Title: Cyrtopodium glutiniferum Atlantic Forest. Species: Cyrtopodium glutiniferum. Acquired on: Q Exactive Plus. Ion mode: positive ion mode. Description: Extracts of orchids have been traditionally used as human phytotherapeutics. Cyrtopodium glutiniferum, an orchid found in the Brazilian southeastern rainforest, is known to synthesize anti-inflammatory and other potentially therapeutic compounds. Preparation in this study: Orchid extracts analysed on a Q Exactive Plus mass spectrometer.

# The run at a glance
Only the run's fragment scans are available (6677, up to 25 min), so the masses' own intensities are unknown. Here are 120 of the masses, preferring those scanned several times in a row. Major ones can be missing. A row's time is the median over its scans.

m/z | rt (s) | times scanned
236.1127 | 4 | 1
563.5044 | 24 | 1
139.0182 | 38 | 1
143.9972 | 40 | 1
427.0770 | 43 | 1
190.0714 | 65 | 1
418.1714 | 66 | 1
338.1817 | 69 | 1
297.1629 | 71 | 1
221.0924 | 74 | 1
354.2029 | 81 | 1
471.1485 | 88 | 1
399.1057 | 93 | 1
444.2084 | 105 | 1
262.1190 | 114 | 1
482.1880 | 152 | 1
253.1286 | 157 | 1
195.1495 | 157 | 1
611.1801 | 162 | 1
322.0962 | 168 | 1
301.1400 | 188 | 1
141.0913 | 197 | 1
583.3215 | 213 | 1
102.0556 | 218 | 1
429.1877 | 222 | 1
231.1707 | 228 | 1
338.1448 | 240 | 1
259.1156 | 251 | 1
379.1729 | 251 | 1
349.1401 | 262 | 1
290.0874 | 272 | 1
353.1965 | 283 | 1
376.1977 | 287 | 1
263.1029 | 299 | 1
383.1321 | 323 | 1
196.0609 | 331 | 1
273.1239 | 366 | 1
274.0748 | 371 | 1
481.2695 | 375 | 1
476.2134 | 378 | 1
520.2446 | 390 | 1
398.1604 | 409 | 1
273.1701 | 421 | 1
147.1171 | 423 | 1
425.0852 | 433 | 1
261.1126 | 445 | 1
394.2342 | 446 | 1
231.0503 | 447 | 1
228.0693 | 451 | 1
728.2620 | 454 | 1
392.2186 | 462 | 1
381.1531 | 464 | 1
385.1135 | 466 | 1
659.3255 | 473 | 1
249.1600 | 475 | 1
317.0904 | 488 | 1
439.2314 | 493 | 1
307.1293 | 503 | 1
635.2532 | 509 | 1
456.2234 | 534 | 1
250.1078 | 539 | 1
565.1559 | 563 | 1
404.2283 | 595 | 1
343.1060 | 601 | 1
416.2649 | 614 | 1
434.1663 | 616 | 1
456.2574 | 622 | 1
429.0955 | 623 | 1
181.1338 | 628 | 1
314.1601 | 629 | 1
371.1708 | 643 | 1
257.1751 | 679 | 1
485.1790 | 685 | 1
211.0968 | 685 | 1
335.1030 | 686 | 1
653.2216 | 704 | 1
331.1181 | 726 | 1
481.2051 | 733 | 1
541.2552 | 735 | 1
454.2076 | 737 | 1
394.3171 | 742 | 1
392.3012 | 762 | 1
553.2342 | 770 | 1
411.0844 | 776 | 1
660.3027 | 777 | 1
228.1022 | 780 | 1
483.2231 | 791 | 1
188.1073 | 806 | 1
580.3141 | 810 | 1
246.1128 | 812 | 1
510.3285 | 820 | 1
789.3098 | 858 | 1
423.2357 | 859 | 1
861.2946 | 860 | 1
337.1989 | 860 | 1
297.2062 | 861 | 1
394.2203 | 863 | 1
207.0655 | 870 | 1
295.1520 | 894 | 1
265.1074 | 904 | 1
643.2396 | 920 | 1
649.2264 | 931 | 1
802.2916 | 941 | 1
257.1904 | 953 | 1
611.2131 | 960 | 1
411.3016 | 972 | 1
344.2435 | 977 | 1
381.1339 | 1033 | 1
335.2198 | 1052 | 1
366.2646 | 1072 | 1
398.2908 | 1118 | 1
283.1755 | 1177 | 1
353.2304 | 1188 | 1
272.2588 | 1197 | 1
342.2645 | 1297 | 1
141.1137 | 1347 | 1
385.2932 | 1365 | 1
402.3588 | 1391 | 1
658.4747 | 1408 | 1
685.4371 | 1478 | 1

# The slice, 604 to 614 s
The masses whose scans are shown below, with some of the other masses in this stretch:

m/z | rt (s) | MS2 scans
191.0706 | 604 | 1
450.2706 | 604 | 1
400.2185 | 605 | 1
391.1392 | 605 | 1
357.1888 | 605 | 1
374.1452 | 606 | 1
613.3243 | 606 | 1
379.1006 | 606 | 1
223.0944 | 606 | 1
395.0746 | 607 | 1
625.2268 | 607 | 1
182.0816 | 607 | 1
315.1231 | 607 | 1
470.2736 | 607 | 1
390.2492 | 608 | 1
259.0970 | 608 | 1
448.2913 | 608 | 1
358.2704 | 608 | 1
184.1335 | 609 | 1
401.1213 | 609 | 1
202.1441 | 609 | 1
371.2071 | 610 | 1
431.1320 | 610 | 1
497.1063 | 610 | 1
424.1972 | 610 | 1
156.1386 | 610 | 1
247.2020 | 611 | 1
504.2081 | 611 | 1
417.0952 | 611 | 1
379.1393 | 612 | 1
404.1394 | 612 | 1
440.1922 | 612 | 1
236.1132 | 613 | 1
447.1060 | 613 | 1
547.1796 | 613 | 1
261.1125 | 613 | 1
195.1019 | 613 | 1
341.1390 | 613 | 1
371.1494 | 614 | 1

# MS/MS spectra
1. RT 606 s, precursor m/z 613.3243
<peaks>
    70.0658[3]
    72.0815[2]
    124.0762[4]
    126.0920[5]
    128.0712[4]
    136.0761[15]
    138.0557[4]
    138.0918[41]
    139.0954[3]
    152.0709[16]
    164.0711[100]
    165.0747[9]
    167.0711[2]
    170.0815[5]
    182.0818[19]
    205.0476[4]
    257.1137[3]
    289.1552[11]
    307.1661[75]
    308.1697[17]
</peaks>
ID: Possibly a dimer of the ion at 307.1661. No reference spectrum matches. No confident formula. Low-mass fragments fit 152.0709 C8H10NO2+, 138.0918 C8H12NO+, 136.0761 C8H10NO+. Often a marker: 136.0761 (tyrosine immonium); isomers are possible.

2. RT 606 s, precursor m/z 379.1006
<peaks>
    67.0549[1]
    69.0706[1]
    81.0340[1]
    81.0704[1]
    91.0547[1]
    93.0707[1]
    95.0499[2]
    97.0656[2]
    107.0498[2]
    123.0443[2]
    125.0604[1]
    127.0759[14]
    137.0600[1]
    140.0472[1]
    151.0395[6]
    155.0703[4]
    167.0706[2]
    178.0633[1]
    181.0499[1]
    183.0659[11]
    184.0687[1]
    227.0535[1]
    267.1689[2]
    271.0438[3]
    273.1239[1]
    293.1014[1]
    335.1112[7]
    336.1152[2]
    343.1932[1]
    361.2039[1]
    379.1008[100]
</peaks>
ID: C16H20NaO9+; most likely C16H20O9 as [M+Na]+. No structure assigned. This ion alone may not settle the call.
Assigned peaks:
67.0549 C5H7+
69.0706 C5H9+
81.0340 C5H5O+
81.0704 C6H9+
93.0707 C7H9+
95.0499 C6H7O+
97.0656 C6H9O+
107.0498 C7H7O+
123.0443 C7H7O2+
125.0604 C7H9O2+
127.0759 C7H11O2+
137.0600 C8H9O2+
151.0395 C8H7O3+
155.0703 C8H11O3+
167.0706 C9H11O3+
181.0499 C9H9O4+
183.0659 C9H11O4+
227.0535 C8H12NaO6+
271.0438 C9H12NaO8+
293.1014 C13H18NaO6+ (C3H2O3 lost)
335.1112 C15H20NaO7+ (CO2 lost)
379.1008 C16H20NaO9+ (precursor)

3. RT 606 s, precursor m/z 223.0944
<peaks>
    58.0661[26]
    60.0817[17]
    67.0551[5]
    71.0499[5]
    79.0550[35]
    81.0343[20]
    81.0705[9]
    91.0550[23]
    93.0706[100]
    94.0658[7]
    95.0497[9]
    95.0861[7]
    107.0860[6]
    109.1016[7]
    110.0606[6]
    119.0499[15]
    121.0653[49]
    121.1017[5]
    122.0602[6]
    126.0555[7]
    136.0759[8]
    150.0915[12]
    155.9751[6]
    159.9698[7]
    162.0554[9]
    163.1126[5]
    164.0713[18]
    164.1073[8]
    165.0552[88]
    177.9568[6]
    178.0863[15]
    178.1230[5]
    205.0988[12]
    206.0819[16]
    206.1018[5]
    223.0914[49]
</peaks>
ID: Tentative composition C10H16NaO4+.
Assigned peaks:
67.0551 C5H7+
71.0499 C4H7O+
79.0550 C6H7+
81.0343 C5H5O+
81.0705 C6H9+
91.0550 C7H7+
93.0706 C7H9+
95.0497 C6H7O+
95.0861 C7H11+
107.0860 C8H11+
109.1016 C8H13+
119.0499 C8H7O+
121.0653 C8H9O+
121.1017 C9H13+

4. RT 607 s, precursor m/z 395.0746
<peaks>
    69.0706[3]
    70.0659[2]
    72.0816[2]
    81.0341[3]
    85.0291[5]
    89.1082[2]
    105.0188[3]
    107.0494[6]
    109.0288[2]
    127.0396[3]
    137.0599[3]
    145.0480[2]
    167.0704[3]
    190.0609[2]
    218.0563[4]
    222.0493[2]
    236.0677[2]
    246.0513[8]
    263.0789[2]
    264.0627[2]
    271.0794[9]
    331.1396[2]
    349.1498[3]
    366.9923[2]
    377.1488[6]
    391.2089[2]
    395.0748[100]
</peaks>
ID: Appears at about the same time as scan 2, and together they fit one molecule, C16H20O9, as [M+Na]+ there and [M+K]+ here. From this scan alone: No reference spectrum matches. No confident formula. Low-mass fragments fit 127.0396 C6H7O3+, 109.0288 C6H5O2+, 107.0494 C7H7O+, 105.0188 C3H5O4+, 89.1082 C4H13N2+, 85.0291 C4H5O2+, 81.0341 C5H5O+, 72.0816 C4H10N+, 70.0659 C4H8N+, 69.0706 C5H9+. Often a marker: 70.0659 (proline immonium); isomers are possible.

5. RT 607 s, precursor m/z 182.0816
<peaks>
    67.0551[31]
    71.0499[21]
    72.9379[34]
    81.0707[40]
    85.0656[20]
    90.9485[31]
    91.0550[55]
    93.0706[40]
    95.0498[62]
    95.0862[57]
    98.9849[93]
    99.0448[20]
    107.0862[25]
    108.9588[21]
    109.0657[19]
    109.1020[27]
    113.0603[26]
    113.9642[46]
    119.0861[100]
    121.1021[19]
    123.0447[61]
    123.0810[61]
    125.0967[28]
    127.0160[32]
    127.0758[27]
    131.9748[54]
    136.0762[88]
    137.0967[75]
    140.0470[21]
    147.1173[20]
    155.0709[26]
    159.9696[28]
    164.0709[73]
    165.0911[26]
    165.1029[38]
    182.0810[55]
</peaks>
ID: C9H12NO3+; most likely C9H11NO3 as [M+H]+. No structure assigned.
Assigned peaks:
67.0551 C5H7+
71.0499 C4H7O+
81.0707 C6H9+
85.0656 C5H9O+ (C4H3NO2 lost)
91.0550 C7H7+ (C2H5NO3 lost)
93.0706 C7H9+ (C2H3NO3 lost)
95.0498 C6H7O+ (C3H5NO2 lost)
95.0862 C7H11+ (C2HNO3 lost)
99.0448 C5H7O2+ (C4H5NO lost)
107.0862 C8H11+ (CHNO3 lost)
109.0657 C7H9O+ (C2H3NO2 lost)
113.0603 C6H9O2+ (C3H3NO lost)
123.0447 C7H7O2+ (C2H5NO lost)
123.0810 C8H11O+ (CHNO2 lost)
127.0758 C7H11O2+ (C2HNO lost)
136.0762 C8H10NO+ (CH2O2 lost)
140.0470 C7H8O3+•
155.0709 C8H11O3+ (HCN lost)
164.0709 C9H10NO2+ (H2O lost)
182.0810 C9H12NO3+ (precursor)

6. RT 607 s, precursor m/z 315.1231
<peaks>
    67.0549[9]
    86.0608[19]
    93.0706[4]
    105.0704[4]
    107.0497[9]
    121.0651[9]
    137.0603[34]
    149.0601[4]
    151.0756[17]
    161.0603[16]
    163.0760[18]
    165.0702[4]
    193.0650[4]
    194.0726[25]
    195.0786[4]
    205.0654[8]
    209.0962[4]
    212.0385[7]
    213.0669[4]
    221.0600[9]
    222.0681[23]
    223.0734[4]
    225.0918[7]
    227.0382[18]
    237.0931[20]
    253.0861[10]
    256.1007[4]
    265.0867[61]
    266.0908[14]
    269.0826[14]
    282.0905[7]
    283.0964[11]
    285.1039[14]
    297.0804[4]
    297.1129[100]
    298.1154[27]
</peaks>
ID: C18H19O5+; most likely C18H18O5 as [M+H]+. No structure assigned.
Assigned peaks:
67.0549 C5H7+
107.0497 C7H7O+
121.0651 C8H9O+
137.0603 C8H9O2+
151.0756 C9H11O2+
161.0603 C10H9O2+
163.0760 C10H11O2+
165.0702 C13H9+
193.0650 C14H9O+
205.0654 C15H9O+
221.0600 C15H9O2+
222.0681 C15H10O2+•
225.0918 C15H13O2+ (C3H6O3 lost)
237.0931 C16H13O2+ (C2H6O3 lost)
265.0867 C17H13O3+
269.0826 C16H13O4+ (C2H6O lost)
297.1129 C18H17O4+ (H2O lost)

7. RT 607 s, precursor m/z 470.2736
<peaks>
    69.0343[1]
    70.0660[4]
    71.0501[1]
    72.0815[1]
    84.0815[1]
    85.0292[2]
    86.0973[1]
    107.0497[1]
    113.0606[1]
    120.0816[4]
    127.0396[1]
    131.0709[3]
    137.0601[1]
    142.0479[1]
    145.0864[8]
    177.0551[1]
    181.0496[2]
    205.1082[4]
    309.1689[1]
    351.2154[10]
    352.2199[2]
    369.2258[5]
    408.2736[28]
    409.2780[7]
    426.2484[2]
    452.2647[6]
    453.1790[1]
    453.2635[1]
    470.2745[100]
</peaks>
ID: C22H41NNaO8+; most likely C22H41NO8 as [M+Na]+. No structure assigned.
Assigned peaks:
70.0660 C4H8N+
85.0292 C4H5O2+
120.0816 C8H10N+
131.0709 C6H11O3+
145.0864 C7H13O3+
181.0496 C9H9O4+
205.1082 C9H17O5+
351.2154 C18H32NaO5+
369.2258 C18H34NaO6+
408.2736 C21H39NNaO5+ (CH2O3 lost)
426.2484 C20H37NNaO7+ (C2H4O lost)
452.2647 C22H39NNaO7+ (H2O lost)
470.2745 C22H41NNaO8+ (precursor)

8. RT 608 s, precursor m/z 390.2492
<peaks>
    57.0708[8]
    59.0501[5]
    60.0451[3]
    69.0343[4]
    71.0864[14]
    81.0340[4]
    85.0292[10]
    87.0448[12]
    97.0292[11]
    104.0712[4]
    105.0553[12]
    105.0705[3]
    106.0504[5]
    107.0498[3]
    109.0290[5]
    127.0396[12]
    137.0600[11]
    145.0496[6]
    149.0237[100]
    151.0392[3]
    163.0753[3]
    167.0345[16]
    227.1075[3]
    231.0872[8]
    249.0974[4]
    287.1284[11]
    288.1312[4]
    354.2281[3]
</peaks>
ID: Tentative composition C19H36NO7+.
Assigned peaks:
57.0708 C4H9+
59.0501 C3H7O+
69.0343 C4H5O+
71.0864 C5H11+
85.0292 C4H5O2+
87.0448 C4H7O2+
97.0292 C5H5O2+
105.0553 C4H9O3+
106.0504 C3H8NO3+
109.0290 C6H5O2+
127.0396 C6H7O3+
137.0600 C8H9O2+
145.0496 C6H9O4+
149.0237 C8H5O3+
167.0345 C8H7O4+
231.0872 C10H15O6+

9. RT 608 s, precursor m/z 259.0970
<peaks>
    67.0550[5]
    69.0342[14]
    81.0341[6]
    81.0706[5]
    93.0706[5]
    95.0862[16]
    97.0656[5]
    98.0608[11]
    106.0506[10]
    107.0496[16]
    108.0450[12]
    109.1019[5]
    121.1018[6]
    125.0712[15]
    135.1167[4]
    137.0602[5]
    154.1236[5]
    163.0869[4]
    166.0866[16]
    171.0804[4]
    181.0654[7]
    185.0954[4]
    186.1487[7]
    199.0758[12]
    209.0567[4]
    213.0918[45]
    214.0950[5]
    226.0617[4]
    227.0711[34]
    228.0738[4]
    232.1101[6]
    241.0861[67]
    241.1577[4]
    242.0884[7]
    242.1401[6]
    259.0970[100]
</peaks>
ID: Ion formula C15H15O4+; adduct and structure open.
Candidates for C15H16O5 [M+H-H2O]+, with the chance of each:
Lactucin, C=C1C(=O)OC2C3C(CO)=CC(=O)C3=C(C)CC(O)C12: 0.24
other: 0.76
Assigned peaks:
67.0550 C5H7+
69.0342 C4H5O+
81.0341 C5H5O+
81.0706 C6H9+
93.0706 C7H9+
95.0862 C7H11+
97.0656 C6H9O+
107.0496 C7H7O+
137.0602 C8H9O2+
171.0804 C12H11O+ (C3H4O3 lost)
181.0654 C13H9O+ (C2H6O3 lost)
199.0758 C13H11O2+ (C2H4O2 lost)
213.0918 C14H13O2+ (CH2O2 lost)
227.0711 C14H11O3+ (CH4O lost)
259.0970 C15H15O4+ (precursor)

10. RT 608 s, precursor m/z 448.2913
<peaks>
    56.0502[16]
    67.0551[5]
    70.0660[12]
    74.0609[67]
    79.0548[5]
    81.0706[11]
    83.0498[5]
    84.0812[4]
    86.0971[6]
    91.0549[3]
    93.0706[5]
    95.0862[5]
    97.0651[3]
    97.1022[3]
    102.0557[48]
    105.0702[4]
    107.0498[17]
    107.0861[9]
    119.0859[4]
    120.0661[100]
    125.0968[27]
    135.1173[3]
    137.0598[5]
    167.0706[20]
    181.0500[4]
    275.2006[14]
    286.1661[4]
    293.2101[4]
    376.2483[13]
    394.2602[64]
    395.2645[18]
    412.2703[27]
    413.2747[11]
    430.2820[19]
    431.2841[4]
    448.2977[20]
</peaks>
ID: Elutes with scan 7, and the two masses fit one molecule, C22H41NO8, as [M+Na]+ there and [M+H]+ here. That would make the ion C22H42NO8+.
Assigned peaks:
56.0502 C3H6N+
67.0551 C5H7+
70.0660 C4H8N+
74.0609 C3H8NO+
79.0548 C6H7+
81.0706 C6H9+
83.0498 C5H7O+
86.0971 C5H12N+
93.0706 C7H9+
95.0862 C7H11+
102.0557 C4H8NO2+
105.0702 C8H9+
107.0498 C7H7O+
107.0861 C8H11+
120.0661 C4H10NO3+
125.0968 C8H13O+
137.0598 C8H9O2+
167.0706 C9H11O3+
394.2602 C22H36NO5+ (3 H2O lost)
412.2703 C22H38NO6+ (2 H2O lost)
430.2820 C22H40NO7+ (H2O lost)
448.2977 C22H42NO8+ (precursor)

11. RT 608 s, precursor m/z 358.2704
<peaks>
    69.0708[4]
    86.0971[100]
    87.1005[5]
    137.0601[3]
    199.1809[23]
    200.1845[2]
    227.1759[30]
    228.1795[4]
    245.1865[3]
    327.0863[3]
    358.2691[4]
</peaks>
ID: C18H36N3O4+; most likely C18H35N3O4 as [M+H]+. No structure assigned.
Candidates for C18H35N3O4 [M+H]+, with the chance of each:
Leu-leu-leu, CC(C)CC(N)C(=O)NC(CC(C)C)C(=O)NC(CC(C)C)C(=O)O: 0.15
Ile-Ile-Ile, CCC(C)C(N)C(=O)NC(C(=O)NC(C(=O)O)C(C)CC)C(C)CC: 0.04
other: 0.81
Assigned peaks:
69.0708 C5H9+
86.0971 C5H12N+
199.1809 C11H23N2O+
227.1759 C12H23N2O2+
358.2691 C18H36N3O4+ (precursor)

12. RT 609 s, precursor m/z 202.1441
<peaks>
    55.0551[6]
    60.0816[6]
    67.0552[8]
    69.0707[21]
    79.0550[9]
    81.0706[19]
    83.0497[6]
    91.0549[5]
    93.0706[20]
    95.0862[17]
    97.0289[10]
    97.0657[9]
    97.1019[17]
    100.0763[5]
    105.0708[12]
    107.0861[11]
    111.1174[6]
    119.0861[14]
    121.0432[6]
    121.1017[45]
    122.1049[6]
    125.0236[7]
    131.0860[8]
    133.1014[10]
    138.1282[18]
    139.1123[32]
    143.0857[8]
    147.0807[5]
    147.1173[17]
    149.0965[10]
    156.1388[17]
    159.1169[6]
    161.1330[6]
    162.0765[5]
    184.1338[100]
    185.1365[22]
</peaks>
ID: Tentatively 10-amino-10-oxodecanoic acid, NC(=O)CCCCCCCCC(=O)O (C10H19NO3, [M+H]+). Likely class: Fatty Acyls.
Candidates for C10H19NO3 [M+H]+, with the chance of each:
10-amino-10-oxodecanoic acid, NC(=O)CCCCCCCCC(=O)O: 0.57
8-amino-3,6-dimethyl-8-oxooctanoic acid, CC(CCC(C)CC(=O)O)CC(N)=O: 0.08
other: 0.35
Assigned peaks:
55.0551 C4H7+
60.0816 C3H10N+
67.0552 C5H7+
69.0707 C5H9+
79.0550 C6H7+
81.0706 C6H9+
83.0497 C5H7O+
91.0549 C7H7+
93.0706 C7H9+
95.0862 C7H11+
97.0289 C5H5O2+
97.0657 C6H9O+
97.1019 C7H13+
100.0763 C5H10NO+
105.0708 C8H9+
107.0861 C8H11+
111.1174 C8H15+ (C2H5NO3 lost)
119.0861 C9H11+
121.1017 C9H13+
131.0860 C10H11+
138.1282 C9H16N+ (CH2O2 + H2O lost)
139.1123 C9H15O+ (CH5NO2 lost)
149.0965 C10H13O+ (2 H2O + NH3 lost)
156.1388 C9H18NO+ (CH2O2 lost)
184.1338 C10H18NO2+ (H2O lost)

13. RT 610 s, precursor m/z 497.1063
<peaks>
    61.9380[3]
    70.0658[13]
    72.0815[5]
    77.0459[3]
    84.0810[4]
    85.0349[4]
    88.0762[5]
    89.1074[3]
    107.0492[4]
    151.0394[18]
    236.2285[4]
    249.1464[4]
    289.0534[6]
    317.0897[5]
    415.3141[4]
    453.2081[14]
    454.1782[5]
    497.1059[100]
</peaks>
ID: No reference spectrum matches. No confident formula. Low-mass fragments fit 151.0394 C8H7O3+, 89.1074 C4H13N2+, 88.0762 C4H10NO+, 84.0810 C5H10N+, 72.0815 C4H10N+, 70.0658 C4H8N+. Often a marker: 84.0810 (lysine or pipecolate immonium), 70.0658 (proline immonium); isomers are possible.

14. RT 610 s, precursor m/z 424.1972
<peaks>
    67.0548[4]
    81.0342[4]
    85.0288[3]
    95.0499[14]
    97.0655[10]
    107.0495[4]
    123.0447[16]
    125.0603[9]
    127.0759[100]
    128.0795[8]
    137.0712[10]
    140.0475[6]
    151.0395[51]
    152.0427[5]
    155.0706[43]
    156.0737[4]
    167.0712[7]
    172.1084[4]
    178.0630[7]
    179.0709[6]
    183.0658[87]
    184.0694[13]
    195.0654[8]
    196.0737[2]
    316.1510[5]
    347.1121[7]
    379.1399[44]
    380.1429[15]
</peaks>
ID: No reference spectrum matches. Formula candidates: C21H30NO8+, score 0.80. Under C21H30NO8+: assigned product ions: 379.1399 C19H23O8+, 195.0654 C10H11O4+, 183.0658 C9H11O4+, 179.0709 C10H11O3+, 167.0712 C9H11O3+, 155.0706 C8H11O3+, 151.0395 C8H7O3+, 127.0759 C7H11O2+, 125.0603 C7H9O2+, 123.0447 C7H7O2+, 97.0655 C6H9O+, 95.0499 C6H7O+, 81.0342 C5H5O+. Precursor loses C2H7N to 379.1399.

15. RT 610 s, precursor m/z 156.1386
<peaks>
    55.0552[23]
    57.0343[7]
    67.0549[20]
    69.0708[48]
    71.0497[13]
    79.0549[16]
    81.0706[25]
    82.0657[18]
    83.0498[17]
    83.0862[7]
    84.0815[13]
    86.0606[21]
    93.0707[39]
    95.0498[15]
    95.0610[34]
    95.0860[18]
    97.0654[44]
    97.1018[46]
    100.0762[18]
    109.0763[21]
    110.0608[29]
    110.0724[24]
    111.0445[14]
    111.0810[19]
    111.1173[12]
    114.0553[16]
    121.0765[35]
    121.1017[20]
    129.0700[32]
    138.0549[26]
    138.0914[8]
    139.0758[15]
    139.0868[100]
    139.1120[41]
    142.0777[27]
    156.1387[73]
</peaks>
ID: Ion formula C9H18NO+; adduct and structure open. May be an in-source fragment.
Assigned peaks:
55.0552 C4H7+
57.0343 C3H5O+ (C6H13N lost)
67.0549 C5H7+ (C4H11NO lost)
69.0708 C5H9+ (C4H9NO lost)
71.0497 C4H7O+ (C5H11N lost)
79.0549 C6H7+
81.0706 C6H9+ (C3H9NO lost)
82.0657 C5H8N+ (C4H10O lost)
83.0498 C5H7O+ (C4H11N lost)
83.0862 C6H11+ (C3H7NO lost)
84.0815 C5H10N+ (C4H8O lost)
86.0606 C4H8NO+ (C5H10 lost)
93.0707 C7H9+
95.0860 C7H11+ (C2H7NO lost)
97.0654 C6H9O+ (C3H9N lost)
97.1018 C7H13+ (C2H5NO lost)
100.0762 C5H10NO+ (C4H8 lost)
111.0810 C7H11O+ (C2H7N lost)
111.1173 C8H15+ (CH3NO lost)
121.1017 C9H13+ (H2O + NH3 lost)
139.1120 C9H15O+ (NH3 lost)
156.1387 C9H18NO+ (precursor)

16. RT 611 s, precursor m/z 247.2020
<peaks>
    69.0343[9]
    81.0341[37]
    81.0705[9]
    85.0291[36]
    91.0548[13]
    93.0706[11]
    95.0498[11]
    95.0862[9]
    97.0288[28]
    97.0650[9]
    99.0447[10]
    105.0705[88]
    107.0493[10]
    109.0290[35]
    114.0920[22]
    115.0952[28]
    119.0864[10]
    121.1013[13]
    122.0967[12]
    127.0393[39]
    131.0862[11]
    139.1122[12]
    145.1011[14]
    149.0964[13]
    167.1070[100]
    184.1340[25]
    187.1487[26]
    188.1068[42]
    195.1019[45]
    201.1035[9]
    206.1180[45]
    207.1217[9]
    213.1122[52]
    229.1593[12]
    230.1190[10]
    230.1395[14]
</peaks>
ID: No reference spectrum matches. No confident formula. Low-mass fragments fit 139.1122 C9H15O+, 114.0920 C6H12NO+, 97.0650 C6H9O+, 95.0862 C7H11+, 81.0705 C6H9+.

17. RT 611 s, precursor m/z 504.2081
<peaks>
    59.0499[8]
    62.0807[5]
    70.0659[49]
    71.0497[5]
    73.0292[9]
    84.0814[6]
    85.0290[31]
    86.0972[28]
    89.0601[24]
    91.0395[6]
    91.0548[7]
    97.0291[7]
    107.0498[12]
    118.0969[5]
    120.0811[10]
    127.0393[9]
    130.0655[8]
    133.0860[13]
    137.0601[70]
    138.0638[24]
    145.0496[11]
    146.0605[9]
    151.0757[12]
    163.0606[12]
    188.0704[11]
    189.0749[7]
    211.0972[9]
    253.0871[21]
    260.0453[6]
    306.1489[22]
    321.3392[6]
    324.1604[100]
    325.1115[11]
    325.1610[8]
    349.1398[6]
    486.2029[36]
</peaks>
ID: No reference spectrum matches. No confident formula. Low-mass fragments fit 146.0605 C9H8NO+, 130.0655 C9H8N+, 127.0393 C6H7O3+, 120.0811 C8H10N+, 107.0498 C7H7O+, 97.0291 C5H5O2+, 91.0548 C7H7+, 91.0395 C3H7O3+, 89.0601 C4H9O2+, 86.0972 C5H12N+, 85.0290 C4H5O2+, 84.0814 C5H10N+, 73.0292 C3H5O2+, 71.0497 C4H7O+, 70.0659 C4H8N+, 59.0499 C3H7O+. Often a marker: 89.0601 (polyethylene glycol unit), 86.0972 (leucine or isoleucine immonium), 70.0659 (proline immonium); isomers are possible.

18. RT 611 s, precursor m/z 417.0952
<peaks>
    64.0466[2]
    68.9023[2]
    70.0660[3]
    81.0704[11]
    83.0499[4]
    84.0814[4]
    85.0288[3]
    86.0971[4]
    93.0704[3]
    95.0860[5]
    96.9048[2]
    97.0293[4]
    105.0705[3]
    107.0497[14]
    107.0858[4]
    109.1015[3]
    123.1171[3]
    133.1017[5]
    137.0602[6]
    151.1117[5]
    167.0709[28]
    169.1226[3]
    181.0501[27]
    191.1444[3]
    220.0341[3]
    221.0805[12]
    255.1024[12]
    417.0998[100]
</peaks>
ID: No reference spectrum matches. No confident formula. Low-mass fragments fit 133.1017 C10H13+, 123.1171 C9H15+, 109.1015 C8H13+, 107.0858 C8H11+, 107.0497 C7H7O+, 105.0705 C8H9+, 97.0293 C5H5O2+, 95.0860 C7H11+, 93.0704 C7H9+, 86.0971 C5H12N+, 85.0288 C4H5O2+, 84.0814 C5H10N+, 83.0499 C5H7O+, 81.0704 C6H9+, 70.0660 C4H8N+. Often a marker: 84.0814 (lysine or pipecolate immonium); isomers are possible.

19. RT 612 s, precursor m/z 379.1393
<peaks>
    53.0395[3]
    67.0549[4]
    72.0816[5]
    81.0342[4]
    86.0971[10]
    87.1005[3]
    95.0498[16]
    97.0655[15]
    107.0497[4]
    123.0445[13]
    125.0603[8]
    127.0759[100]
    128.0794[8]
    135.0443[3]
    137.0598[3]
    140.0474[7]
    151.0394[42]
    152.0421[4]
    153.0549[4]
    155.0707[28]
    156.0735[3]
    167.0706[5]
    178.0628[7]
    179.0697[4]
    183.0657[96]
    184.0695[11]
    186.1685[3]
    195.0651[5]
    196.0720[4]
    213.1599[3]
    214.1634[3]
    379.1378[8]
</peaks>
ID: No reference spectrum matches. No confident formula. Low-mass fragments fit 155.0707 C8H11O3+, 151.0394 C8H7O3+, 127.0759 C7H11O2+, 125.0603 C7H9O2+, 123.0445 C7H7O2+, 97.0655 C6H9O+, 95.0498 C6H7O+, 86.0971 C5H12N+, 72.0816 C4H10N+.

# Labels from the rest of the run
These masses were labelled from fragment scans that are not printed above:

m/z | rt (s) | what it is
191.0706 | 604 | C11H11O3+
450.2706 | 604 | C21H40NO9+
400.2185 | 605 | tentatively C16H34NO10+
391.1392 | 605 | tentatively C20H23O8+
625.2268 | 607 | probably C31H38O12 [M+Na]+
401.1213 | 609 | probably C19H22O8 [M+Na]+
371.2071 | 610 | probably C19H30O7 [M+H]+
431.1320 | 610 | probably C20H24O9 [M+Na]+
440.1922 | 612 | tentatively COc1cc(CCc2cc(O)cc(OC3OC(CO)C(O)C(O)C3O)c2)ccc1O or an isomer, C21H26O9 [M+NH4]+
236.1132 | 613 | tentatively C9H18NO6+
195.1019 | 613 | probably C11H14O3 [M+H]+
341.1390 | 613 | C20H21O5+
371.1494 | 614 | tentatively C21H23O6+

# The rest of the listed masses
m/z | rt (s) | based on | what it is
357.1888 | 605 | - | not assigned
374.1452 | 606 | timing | probably [M+NH4]+ of the molecule that gives 379.1006 (C16H20O9)
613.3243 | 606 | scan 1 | not assigned
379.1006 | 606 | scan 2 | probably C16H20O9 [M+Na]+
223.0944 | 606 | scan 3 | tentatively C10H16NaO4+
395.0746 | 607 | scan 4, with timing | probably [M+K]+ of the molecule that gives 379.1006 (C16H20O9)
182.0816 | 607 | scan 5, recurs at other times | probably C9H11NO3 [M+H]+ (perhaps background, or a peak's tail)
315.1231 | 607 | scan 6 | probably C18H18O5 [M+H]+
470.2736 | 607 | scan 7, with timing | probably [M+Na]+ of the molecule that gives 448.2913 (C22H41NO8)
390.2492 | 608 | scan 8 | tentatively C19H36NO7+
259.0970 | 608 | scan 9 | C15H15O4+
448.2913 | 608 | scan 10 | probably C22H41NO8 [M+H]+
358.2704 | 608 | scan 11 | probably C18H35N3O4 [M+H]+
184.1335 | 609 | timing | probably [M+H-H2O]+ of the molecule that gives 202.1441 (tentatively 10-amino-10-oxodecanoic acid)
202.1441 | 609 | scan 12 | tentatively 10-amino-10-oxodecanoic acid, C10H19NO3 [M+H]+
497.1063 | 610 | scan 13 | not assigned
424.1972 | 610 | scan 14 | not assigned
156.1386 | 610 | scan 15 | C9H18NO+
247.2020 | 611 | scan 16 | not assigned
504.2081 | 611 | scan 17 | not assigned
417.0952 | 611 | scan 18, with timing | probably [M+K]+ of the molecule that gives 401.1213 (C19H22O8)
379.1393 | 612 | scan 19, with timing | probably [M+H]+ of the molecule that gives 401.1213 (C19H22O8)
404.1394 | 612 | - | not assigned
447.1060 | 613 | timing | probably [M+K]+ of the molecule that gives 431.1320 (C20H24O9)
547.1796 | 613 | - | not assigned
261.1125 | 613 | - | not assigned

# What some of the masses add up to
- At 606 s, 3 masses probably come from one molecule, C16H20O9: 379.1006 [M+Na]+, 374.1452 [M+NH4]+ and 395.0746 [M+K]+.
- At 608 s, 2 masses probably come from one molecule, C22H41NO8: 448.2913 [M+H]+ and 470.2736 [M+Na]+.
- At 609 s, 3 masses probably come from one molecule, C19H22O8: 401.1213 [M+Na]+, 379.1393 [M+H]+ and 417.0952 [M+K]+.
- At 609 s, 2 masses probably come from one molecule, tentatively 10-amino-10-oxodecanoic acid (C10H19NO3): 202.1441 [M+H]+ and 184.1335 [M+H-H2O]+.
- At 610 s, 2 masses probably come from one molecule, C20H24O9: 431.1320 [M+Na]+ and 447.1060 [M+K]+.